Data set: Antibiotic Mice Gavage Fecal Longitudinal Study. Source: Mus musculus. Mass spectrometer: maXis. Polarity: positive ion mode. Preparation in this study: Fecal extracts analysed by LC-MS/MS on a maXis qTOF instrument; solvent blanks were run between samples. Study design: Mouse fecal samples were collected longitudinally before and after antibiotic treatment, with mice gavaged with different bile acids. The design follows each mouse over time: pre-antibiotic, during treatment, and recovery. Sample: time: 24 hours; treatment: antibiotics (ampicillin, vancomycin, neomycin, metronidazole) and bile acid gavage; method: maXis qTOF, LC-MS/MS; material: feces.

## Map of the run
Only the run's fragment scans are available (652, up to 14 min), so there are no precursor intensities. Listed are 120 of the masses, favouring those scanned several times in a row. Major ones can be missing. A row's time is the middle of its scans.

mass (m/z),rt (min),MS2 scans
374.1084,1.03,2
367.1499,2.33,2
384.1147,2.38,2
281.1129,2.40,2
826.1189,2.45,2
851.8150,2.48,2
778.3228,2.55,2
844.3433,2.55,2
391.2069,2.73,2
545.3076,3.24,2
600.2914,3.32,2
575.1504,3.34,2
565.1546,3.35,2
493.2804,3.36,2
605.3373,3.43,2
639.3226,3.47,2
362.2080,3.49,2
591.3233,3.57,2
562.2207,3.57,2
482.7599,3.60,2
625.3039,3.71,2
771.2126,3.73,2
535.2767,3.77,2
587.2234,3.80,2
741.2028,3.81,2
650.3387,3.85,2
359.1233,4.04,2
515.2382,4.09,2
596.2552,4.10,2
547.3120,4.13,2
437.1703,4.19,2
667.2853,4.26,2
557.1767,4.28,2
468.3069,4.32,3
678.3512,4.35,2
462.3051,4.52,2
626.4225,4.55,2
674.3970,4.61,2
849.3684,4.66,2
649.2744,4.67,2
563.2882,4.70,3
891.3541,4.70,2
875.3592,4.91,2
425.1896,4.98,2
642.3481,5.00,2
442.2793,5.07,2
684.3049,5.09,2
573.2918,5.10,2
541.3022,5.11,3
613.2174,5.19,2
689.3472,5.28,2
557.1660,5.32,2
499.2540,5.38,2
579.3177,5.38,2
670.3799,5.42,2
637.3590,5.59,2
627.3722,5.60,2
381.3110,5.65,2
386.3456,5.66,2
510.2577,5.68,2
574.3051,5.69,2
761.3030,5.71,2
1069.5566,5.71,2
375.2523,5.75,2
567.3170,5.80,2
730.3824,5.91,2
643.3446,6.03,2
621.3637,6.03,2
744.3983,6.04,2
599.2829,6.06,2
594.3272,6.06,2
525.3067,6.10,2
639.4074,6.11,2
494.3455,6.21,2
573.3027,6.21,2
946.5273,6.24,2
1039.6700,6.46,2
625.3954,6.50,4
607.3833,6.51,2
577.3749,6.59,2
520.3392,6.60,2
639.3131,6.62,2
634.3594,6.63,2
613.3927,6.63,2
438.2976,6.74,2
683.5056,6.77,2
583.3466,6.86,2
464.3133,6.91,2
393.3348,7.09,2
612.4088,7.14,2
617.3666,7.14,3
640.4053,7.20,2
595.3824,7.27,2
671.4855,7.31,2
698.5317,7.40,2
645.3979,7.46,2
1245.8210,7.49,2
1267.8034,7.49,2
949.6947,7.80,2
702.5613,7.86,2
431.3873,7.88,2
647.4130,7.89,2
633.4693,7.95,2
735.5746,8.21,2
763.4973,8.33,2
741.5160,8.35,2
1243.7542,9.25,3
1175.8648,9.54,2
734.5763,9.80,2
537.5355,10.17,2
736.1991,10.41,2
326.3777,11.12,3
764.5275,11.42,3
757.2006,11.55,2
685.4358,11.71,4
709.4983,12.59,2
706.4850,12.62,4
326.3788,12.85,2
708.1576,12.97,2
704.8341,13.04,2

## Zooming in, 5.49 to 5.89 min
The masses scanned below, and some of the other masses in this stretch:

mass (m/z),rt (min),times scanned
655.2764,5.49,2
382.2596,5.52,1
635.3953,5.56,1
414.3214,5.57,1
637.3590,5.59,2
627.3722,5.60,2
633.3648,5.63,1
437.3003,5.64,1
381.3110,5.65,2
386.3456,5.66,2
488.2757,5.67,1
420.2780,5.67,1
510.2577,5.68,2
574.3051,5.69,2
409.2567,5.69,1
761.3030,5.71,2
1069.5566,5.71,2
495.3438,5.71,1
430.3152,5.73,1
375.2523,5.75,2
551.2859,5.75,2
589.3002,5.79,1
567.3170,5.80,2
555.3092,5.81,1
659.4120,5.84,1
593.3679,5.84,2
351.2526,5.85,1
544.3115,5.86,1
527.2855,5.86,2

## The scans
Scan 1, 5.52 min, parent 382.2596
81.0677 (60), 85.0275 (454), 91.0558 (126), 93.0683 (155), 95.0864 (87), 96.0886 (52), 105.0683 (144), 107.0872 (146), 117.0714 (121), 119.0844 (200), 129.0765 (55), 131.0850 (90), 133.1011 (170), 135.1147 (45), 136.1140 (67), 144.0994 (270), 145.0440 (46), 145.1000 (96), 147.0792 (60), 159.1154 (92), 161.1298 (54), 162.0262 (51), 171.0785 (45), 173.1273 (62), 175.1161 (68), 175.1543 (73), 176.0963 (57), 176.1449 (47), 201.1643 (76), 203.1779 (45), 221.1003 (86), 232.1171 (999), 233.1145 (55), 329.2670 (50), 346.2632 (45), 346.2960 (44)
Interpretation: The ion is C21H36NO5+. This scan alone may not settle the call.
Annotated peaks:
85.0275 C4H5O2+
95.0864 C7H11+
119.0844 C9H11+
131.0850 C10H11+
133.1011 C10H13+
147.0792 C10H11O+
201.1643 C15H21+ loss of C6H15NO5
203.1779 C15H23+ loss of C6H13NO5
232.1171 C10H18NO5+ loss of C11H18

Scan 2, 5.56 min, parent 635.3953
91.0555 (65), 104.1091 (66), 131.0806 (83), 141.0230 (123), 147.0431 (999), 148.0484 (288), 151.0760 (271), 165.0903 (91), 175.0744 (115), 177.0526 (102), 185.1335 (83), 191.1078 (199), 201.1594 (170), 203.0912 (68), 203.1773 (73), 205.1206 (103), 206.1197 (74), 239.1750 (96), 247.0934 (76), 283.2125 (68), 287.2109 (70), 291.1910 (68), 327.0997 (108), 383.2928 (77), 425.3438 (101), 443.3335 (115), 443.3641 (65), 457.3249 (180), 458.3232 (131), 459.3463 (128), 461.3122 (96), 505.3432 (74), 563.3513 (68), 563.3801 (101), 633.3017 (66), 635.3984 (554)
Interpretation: By mass alone: 151.0760 C9H11O2+, 131.0806 C5H11N2O2+. Formula: undetermined. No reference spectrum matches.

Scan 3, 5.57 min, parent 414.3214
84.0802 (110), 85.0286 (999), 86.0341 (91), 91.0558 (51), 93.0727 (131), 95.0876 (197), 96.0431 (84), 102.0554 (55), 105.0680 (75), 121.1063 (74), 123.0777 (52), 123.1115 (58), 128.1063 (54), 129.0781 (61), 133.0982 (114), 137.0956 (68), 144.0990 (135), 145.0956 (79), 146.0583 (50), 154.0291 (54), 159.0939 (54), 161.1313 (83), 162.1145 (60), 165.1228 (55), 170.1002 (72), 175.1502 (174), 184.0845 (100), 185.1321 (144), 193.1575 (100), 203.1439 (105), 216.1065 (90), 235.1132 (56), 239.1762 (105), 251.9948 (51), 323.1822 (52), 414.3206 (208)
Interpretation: Tentatively the lipid CAR 16:1;O (C23H43NO5, [M+H]+).
Annotated peaks:
84.0802 C5H10N+
85.0286 C4H5O2+
102.0554 C4H8NO2+
128.1063 C7H14NO+
137.0956 C9H13O+
161.1313 C12H17+
185.1321 C14H17+
193.1575 C13H21O+
203.1439 C14H19O+
414.3206 precursor

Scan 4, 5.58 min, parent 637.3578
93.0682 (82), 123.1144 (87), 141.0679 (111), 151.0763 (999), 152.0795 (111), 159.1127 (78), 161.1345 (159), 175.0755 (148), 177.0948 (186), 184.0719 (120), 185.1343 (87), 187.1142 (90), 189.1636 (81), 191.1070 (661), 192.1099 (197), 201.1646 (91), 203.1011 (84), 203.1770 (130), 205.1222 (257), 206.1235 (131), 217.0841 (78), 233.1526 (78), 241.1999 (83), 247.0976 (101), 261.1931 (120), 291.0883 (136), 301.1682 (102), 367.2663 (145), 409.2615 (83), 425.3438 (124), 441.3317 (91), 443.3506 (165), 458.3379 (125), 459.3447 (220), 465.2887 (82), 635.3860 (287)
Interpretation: Tentative composition C34H53O11+. This ion alone may not settle the call.

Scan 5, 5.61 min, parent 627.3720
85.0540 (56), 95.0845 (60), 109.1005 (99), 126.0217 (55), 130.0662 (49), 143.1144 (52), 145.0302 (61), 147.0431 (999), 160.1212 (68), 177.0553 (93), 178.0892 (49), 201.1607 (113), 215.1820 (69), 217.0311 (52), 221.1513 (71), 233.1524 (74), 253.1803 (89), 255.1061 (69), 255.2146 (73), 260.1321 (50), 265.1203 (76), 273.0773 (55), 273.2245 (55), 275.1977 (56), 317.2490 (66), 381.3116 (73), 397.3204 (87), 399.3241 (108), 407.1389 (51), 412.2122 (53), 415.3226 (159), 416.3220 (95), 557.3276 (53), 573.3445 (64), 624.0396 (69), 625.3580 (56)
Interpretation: The ion is C33H55O11+. This scan alone may not settle the call.
Annotated peaks:
95.0845 C7H11+
109.1005 C8H13+
147.0431 C9H7O2+
177.0553 C10H9O3+
233.1524 C15H21O2+
253.1803 C15H25O3+
255.1061 C9H19O8+
265.1203 C18H17O2+
317.2490 C21H33O2+
399.3241 C27H43O2+
415.3226 C27H43O3+
557.3276 C29H49O10+ loss of C4H6O
573.3445 C33H49O8+ loss of 3 H2O

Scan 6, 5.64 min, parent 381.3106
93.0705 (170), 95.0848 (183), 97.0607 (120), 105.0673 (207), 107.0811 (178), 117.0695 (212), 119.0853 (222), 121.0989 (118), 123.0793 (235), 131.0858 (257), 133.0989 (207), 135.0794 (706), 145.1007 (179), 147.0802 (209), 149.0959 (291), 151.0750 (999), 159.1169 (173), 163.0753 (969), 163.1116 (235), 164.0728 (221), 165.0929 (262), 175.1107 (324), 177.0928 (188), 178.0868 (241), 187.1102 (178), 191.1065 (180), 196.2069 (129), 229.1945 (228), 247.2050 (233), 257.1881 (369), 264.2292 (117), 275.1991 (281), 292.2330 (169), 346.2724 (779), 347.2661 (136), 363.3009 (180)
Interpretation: Tentative composition C22H41N2O3+.
Annotated peaks:
93.0705 C7H9+
95.0848 C7H11+
107.0811 C3H11N2O2+
117.0695 C9H9+
119.0853 C9H11+
123.0793 C8H11O+
131.0858 C10H11+
135.0794 C9H11O+
145.1007 C11H13+
147.0802 C10H11O+
149.0959 C10H13O+
151.0750 C9H11O2+
159.1169 C12H15+
163.0753 C10H11O2+
163.1116 C11H15O+
175.1107 C12H15O+
178.0868 C10H12NO2+
191.1065 C12H15O2+
196.2069 C13H26N+ loss of C9H15NO3
247.2050 C17H27O+ loss of C5H14N2O2
346.2724 C22H36NO2+ loss of H2O + NH3
363.3009 C22H39N2O2+ loss of H2O

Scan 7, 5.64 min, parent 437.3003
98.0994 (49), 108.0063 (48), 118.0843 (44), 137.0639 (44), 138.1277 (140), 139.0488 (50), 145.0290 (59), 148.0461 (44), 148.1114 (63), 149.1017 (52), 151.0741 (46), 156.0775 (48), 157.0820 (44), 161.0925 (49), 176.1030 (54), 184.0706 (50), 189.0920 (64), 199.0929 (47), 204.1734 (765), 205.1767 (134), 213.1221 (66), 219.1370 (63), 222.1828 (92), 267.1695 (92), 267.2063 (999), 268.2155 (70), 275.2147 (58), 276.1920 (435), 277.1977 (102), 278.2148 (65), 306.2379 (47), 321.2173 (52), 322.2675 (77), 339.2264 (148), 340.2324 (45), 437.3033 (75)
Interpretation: Tentative composition C24H41N2O5+.
Annotated peaks:
138.1277 C9H16N+
145.0290 C9H5O2+
148.1114 C10H14N+
151.0741 C9H11O2+
161.0925 C6H13N2O3+
204.1734 C14H22N+
213.1221 C10H17N2O3+
219.1370 C14H19O2+
267.1695 C14H23N2O3+ loss of C10H18O2
267.2063 C15H27N2O2+ loss of C9H14O3
321.2173 C18H29N2O3+ loss of C6H12O2
339.2264 C18H31N2O4+ loss of C6H10O
437.3033 precursor

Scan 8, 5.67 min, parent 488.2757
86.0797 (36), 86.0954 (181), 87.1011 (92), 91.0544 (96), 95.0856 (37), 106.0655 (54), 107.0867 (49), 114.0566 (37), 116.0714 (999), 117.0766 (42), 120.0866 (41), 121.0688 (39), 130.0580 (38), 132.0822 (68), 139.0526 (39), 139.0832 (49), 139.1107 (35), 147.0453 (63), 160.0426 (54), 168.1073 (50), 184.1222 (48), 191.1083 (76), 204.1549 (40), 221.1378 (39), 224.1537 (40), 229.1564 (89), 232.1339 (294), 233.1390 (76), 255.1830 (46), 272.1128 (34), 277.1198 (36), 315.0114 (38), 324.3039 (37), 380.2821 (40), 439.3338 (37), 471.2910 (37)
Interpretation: Likely formula C26H37N3O6 ([M+H]+, ion C26H38N3O6+). Class: Carboxylic acids and derivatives. This scan alone may not settle the call.
Annotated peaks:
86.0954 C5H12N+
91.0544 C7H7+
106.0655 C7H8N+
116.0714 C5H10NO2+
232.1339 C14H18NO2+

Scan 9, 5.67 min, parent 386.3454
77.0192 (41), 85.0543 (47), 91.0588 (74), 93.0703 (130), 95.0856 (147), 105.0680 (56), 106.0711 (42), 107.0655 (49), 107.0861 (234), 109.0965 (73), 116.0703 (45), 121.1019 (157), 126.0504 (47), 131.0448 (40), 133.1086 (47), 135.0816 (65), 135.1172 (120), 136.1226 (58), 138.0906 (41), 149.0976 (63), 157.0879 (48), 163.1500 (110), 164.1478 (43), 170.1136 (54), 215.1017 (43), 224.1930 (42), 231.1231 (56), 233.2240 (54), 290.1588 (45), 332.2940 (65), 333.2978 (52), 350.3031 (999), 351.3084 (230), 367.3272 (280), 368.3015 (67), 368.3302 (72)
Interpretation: By mass alone: 135.1172 C10H15+, 121.1019 C9H13+, 107.0861 C8H11+, 95.0856 C7H11+, 93.0703 C7H9+. Formula: undetermined. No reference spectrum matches.

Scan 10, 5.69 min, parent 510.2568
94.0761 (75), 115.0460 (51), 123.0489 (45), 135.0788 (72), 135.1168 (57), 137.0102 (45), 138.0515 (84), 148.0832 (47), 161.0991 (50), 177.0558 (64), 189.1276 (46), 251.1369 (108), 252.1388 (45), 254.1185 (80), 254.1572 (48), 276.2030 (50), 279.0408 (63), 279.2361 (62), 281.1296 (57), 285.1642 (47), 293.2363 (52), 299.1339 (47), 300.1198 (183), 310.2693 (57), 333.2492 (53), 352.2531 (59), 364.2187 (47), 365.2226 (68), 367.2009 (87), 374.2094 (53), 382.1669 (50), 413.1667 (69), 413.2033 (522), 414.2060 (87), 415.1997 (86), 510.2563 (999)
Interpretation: Appears at about the same time as scan 8, and the two masses fit one molecule, C26H37N3O6, as [M+H]+ there and [M+Na]+ here. The ion is then C26H37N3NaO6+.
Annotated peaks:
135.1168 C10H15+
189.1276 C13H17O+
251.1369 C11H20N2NaO3+
254.1185 C16H16NO2+
276.2030 C14H27N3NaO+
281.1296 C17H17N2O2+
364.2187 C17H31N3NaO4+ loss of C9H6O2
365.2226 C23H29N2O2+ loss of C3H8NNaO4
413.1667 C20H26N2NaO6+ loss of C6H11N
413.2033 C21H30N2NaO5+ loss of C5H7NO
510.2563 precursor

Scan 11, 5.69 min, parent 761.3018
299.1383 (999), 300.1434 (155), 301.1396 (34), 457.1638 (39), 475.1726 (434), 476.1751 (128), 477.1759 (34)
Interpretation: [M+H]+ of C39H44N4O12; a weak lead is Bilirubin glucuronide, C=CC1=C(C)C(=Cc2[nH]c(Cc3[nH]c(C=C4NC(=O)C(C)=C4C=C)c(C)c3CCC(=O)O)c(CCC(=O)OC3OC(C(=O)O)C(O)C(O)C3O)c2C)NC1=O or something close to it. Class: Tetrapyrroles and derivatives.
Annotated peaks:
299.1383 C17H19N2O3+
Ranked candidates for C39H44N4O12 [M+H]+:
Bilirubin glucuronide, C=CC1=C(C)C(=Cc2[nH]c(Cc3[nH]c(C=C4NC(=O)C(C)=C4C=C)c(C)c3CCC(=O)O)c(CCC(=O)OC3OC(C(=O)O)C(O)C(O)C3O)c2C)NC1=O (0.23)
mono(glucosyluronic acid)bilirubin, C=CC1=C(C)C(=Cc2[nH]c(Cc3[nH]c(C=C4NC(=O)C(C)=C4C=C)c(C)c3CCC(=O)OC3OC(C(=O)O)C(O)C(O)C3O)c(CCC(=O)O)c2C)NC1=O (0.21)
C=CC1=C(C)C(=Cc2[nH]c(Cc3[nH]c(C=C4NC(=O)C(C)=C4C=C)c(C)c3CCC(=O)O)c(CCC(=O)OC3C(O)C(O)OC(C(=O)O)C3O)c2C)NC1=O (0.03)
C=CC1=C(C)C(=Cc2[nH]c(Cc3[nH]c(C=C4NC(=O)C(C)=C4C=C)c(C)c3CCC(=O)O)c(CCC(=O)OC3C(O)OC(C(=O)O)C(O)C3O)c2C)NC1=O (0.03)
not listed (0.50)

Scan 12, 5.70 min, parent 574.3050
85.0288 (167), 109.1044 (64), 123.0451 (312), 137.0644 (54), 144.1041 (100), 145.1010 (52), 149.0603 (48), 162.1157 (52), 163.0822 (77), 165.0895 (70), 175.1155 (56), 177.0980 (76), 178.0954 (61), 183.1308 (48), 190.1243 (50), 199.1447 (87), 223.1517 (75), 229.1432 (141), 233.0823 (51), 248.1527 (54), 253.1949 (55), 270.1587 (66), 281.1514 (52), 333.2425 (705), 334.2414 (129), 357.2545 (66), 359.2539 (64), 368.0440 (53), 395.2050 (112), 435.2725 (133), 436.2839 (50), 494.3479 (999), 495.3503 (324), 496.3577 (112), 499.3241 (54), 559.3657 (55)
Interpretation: Likely formula C28H47NO9S ([M+H]+, ion C28H48NO9S+).
Annotated peaks:
85.0288 C4H5O2+
145.1010 C11H13+
149.0603 C9H9O2+
175.1155 C9H19OS+
223.1517 C14H23S+
229.1432 C12H21O4+
253.1949 C19H25+
281.1514 C19H21O2+
333.2425 C21H33O3+
334.2414 C17H36NO3S+
435.2725 C25H39O6+ loss of C3H9NO3S
494.3479 C28H48NO6+ loss of SO3
499.3241 C27H47O8+ loss of CHNOS
Ranked candidates for C28H47NO9S [M+H]+:
C[N+](C)(C)CC(CC(=O)[O-])OC(=O)CCCCCCCCCCCCCCc1cc(O)cc(OS(=O)(=O)O)c1 (in silico) (0.21)
not listed (0.79)

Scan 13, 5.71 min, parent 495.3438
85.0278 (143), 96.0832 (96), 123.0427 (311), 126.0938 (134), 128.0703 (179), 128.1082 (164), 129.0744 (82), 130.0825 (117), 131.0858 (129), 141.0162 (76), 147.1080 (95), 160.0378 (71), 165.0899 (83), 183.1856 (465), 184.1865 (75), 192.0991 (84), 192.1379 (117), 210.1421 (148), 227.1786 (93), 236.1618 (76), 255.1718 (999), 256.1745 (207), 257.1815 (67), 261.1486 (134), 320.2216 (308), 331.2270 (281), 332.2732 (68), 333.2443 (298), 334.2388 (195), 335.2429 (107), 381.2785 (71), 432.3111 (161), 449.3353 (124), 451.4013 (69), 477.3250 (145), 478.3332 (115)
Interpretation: Tentative composition C27H47N2O6+.
Annotated peaks:
85.0278 C4H5O2+
128.0703 C6H10NO2+
131.0858 C10H11+
165.0899 C10H13O2+
183.1856 C11H23N2+
192.1379 C12H18NO+
227.1786 C17H23+
261.1486 C16H21O3+
320.2216 C19H30NO3+ loss of C8H17NO3
331.2270 C21H31O3+ loss of C6H16N2O3
333.2443 C24H31N+•
334.2388 C20H32NO3+ loss of C7H15NO3
335.2429 C17H35O6+ loss of C10H12N2
381.2785 C26H37O2+
432.3111 C26H42NO4+ loss of CH5NO2
449.3353 C26H45N2O4+ loss of CH2O2

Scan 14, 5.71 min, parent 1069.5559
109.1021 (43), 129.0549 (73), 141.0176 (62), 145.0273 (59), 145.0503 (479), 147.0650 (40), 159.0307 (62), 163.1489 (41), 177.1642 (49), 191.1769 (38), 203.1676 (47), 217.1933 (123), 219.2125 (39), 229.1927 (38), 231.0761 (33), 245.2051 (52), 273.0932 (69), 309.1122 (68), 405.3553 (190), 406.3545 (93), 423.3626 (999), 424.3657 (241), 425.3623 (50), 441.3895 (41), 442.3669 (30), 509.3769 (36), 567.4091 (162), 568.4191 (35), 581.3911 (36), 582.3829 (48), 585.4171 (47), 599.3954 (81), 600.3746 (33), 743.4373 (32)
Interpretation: [M+H]+ of C54H84O21; a weak lead is Soyasaponin bg, CC1=C(O)C(=O)CC(OC2CC(C)(C)CC3C4=CCC5C6(C)CCC(OC7OC(C(=O)O)C(O)C(O)C7OC7OC(CO)C(O)C(O)C7OC7OC(C)C(O)C(O)C7O)C(C)(CO)C6CCC5(C)C4(C)CCC23C)O1 or something close to it.
Annotated peaks:
129.0549 C6H9O3+
141.0176 C6H5O4+
145.0273 C9H5O2+
145.0503 C6H9O4+
163.1489 C12H19+
177.1642 C13H21+
309.1122 C19H17O4+
405.3553 C23H49O5+
423.3626 C30H47O+
425.3623 C26H49O4+

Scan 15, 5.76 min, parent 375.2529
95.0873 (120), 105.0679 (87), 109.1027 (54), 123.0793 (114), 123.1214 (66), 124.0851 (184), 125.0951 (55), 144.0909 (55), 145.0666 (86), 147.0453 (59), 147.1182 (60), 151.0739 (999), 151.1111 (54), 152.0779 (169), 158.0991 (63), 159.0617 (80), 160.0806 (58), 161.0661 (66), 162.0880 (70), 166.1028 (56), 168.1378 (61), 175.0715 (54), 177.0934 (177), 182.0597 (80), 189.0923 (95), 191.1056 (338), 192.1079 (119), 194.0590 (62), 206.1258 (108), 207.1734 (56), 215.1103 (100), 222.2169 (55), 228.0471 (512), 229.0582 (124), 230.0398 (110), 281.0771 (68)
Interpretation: Tentative composition C23H35O4+. Much of the strong signal is not assigned to this ion.

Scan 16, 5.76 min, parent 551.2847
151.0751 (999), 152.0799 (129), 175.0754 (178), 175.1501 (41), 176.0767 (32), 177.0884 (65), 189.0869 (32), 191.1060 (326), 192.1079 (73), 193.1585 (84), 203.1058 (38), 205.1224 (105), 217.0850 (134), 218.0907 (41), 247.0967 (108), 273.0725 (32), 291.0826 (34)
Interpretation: Tentative composition C29H43O10+. This ion alone may not settle the call.
Annotated peaks:
151.0751 C9H11O2+
175.0754 C11H11O2+
191.1060 C12H15O2+
193.1585 C13H21O+
205.1224 C13H17O2+
217.0850 C13H13O3+
247.0967 C14H15O4+

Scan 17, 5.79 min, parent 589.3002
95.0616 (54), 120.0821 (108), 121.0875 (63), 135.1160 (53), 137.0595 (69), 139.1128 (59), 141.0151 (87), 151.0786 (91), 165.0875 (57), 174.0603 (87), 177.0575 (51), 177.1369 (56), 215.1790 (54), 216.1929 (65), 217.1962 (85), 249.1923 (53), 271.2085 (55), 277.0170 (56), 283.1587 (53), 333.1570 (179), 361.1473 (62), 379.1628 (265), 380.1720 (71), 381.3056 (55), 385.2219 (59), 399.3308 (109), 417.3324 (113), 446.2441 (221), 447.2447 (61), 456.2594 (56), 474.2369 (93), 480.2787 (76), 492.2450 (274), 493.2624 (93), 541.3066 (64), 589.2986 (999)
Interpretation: By mass alone: 135.1160 C10H15+. Formula: undetermined. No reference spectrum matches.

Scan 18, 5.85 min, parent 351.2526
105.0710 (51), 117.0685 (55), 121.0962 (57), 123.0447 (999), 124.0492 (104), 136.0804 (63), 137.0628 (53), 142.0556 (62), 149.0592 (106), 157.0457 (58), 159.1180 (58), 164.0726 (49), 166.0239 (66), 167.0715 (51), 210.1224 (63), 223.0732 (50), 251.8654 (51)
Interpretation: The ion is C21H35O4+.
Annotated peaks:
123.0447 C7H7O2+
149.0592 C9H9O2+

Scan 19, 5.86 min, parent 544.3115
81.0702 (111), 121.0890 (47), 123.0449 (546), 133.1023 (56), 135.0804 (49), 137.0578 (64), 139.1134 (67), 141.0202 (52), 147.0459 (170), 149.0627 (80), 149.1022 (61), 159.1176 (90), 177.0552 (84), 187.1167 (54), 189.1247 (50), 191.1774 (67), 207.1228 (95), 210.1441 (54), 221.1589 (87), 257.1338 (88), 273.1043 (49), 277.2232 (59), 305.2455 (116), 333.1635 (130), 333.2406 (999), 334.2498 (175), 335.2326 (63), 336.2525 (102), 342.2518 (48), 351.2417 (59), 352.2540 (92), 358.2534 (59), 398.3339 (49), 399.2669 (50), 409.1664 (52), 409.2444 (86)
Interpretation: Likely formula C27H42O10 ([M+NH4]+, ion C27H46NO10+). This scan alone may not settle the call.
Annotated peaks:
81.0702 C6H9+
123.0449 C7H7O2+
135.0804 C9H11O+
159.1176 C12H15+
177.0552 C10H9O3+
207.1228 C9H19O5+
305.2455 C20H33O2+
333.2406 C21H33O3+
334.2498 C21H34O3+•
336.2525 C20H34NO3+
409.2444 C19H37O9+ loss of C8H9NO
Ranked candidates for C27H42O10 [M+NH4]+:
O=C(O)CCCCCCCCCCCCCCc1cc(O)cc(OC2OC(C(=O)O)C(O)C(O)C2O)c1 (in silico) (0.13)
not listed (0.87)

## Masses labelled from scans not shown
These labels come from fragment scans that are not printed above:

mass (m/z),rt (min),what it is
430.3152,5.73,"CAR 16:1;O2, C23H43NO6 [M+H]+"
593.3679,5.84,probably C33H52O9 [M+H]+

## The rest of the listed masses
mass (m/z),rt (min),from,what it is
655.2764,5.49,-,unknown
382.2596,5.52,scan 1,probably C21H36NO5+
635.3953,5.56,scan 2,unknown
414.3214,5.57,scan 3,"tentatively CAR 16:1;O, C23H43NO5 [M+H]+"
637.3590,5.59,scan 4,tentatively C34H53O11+
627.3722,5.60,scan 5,probably C33H55O11+
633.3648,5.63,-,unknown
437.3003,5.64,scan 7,tentatively C24H41N2O5+
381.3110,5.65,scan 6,tentatively C22H41N2O3+
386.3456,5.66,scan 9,unknown
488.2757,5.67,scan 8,probably C26H37N3O6 [M+H]+
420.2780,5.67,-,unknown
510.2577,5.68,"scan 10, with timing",probably [M+Na]+ of the molecule that gives 488.2757 (C26H37N3O6)
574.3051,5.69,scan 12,probably C28H47NO9S [M+H]+
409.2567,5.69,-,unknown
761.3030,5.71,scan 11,"tentatively Bilirubin glucuronide or an isomer, C39H44N4O12 [M+H]+"
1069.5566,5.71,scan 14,"tentatively Soyasaponin bg or an isomer, C54H84O21 [M+H]+"
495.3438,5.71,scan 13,tentatively C27H47N2O6+
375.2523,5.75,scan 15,tentatively C23H35O4+ (the spectrum may be mixed)
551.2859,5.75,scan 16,tentatively C29H43O10+
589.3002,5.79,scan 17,unknown
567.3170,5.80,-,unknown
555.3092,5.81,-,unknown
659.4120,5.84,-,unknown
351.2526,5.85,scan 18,C21H35O4+
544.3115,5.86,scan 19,probably C27H42O10 [M+NH4]+
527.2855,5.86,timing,probably [M+H]+ of the molecule that gives 544.3115 (C27H42O10)

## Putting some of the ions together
- At 5.67 min, 2 masses probably come from one molecule, C26H37N3O6: 488.2757 [M+H]+ and 510.2577 [M+Na]+.
- At 5.86 min, 2 masses probably come from one molecule, C27H42O10: 544.3115 [M+NH4]+ and 527.2855 [M+H]+.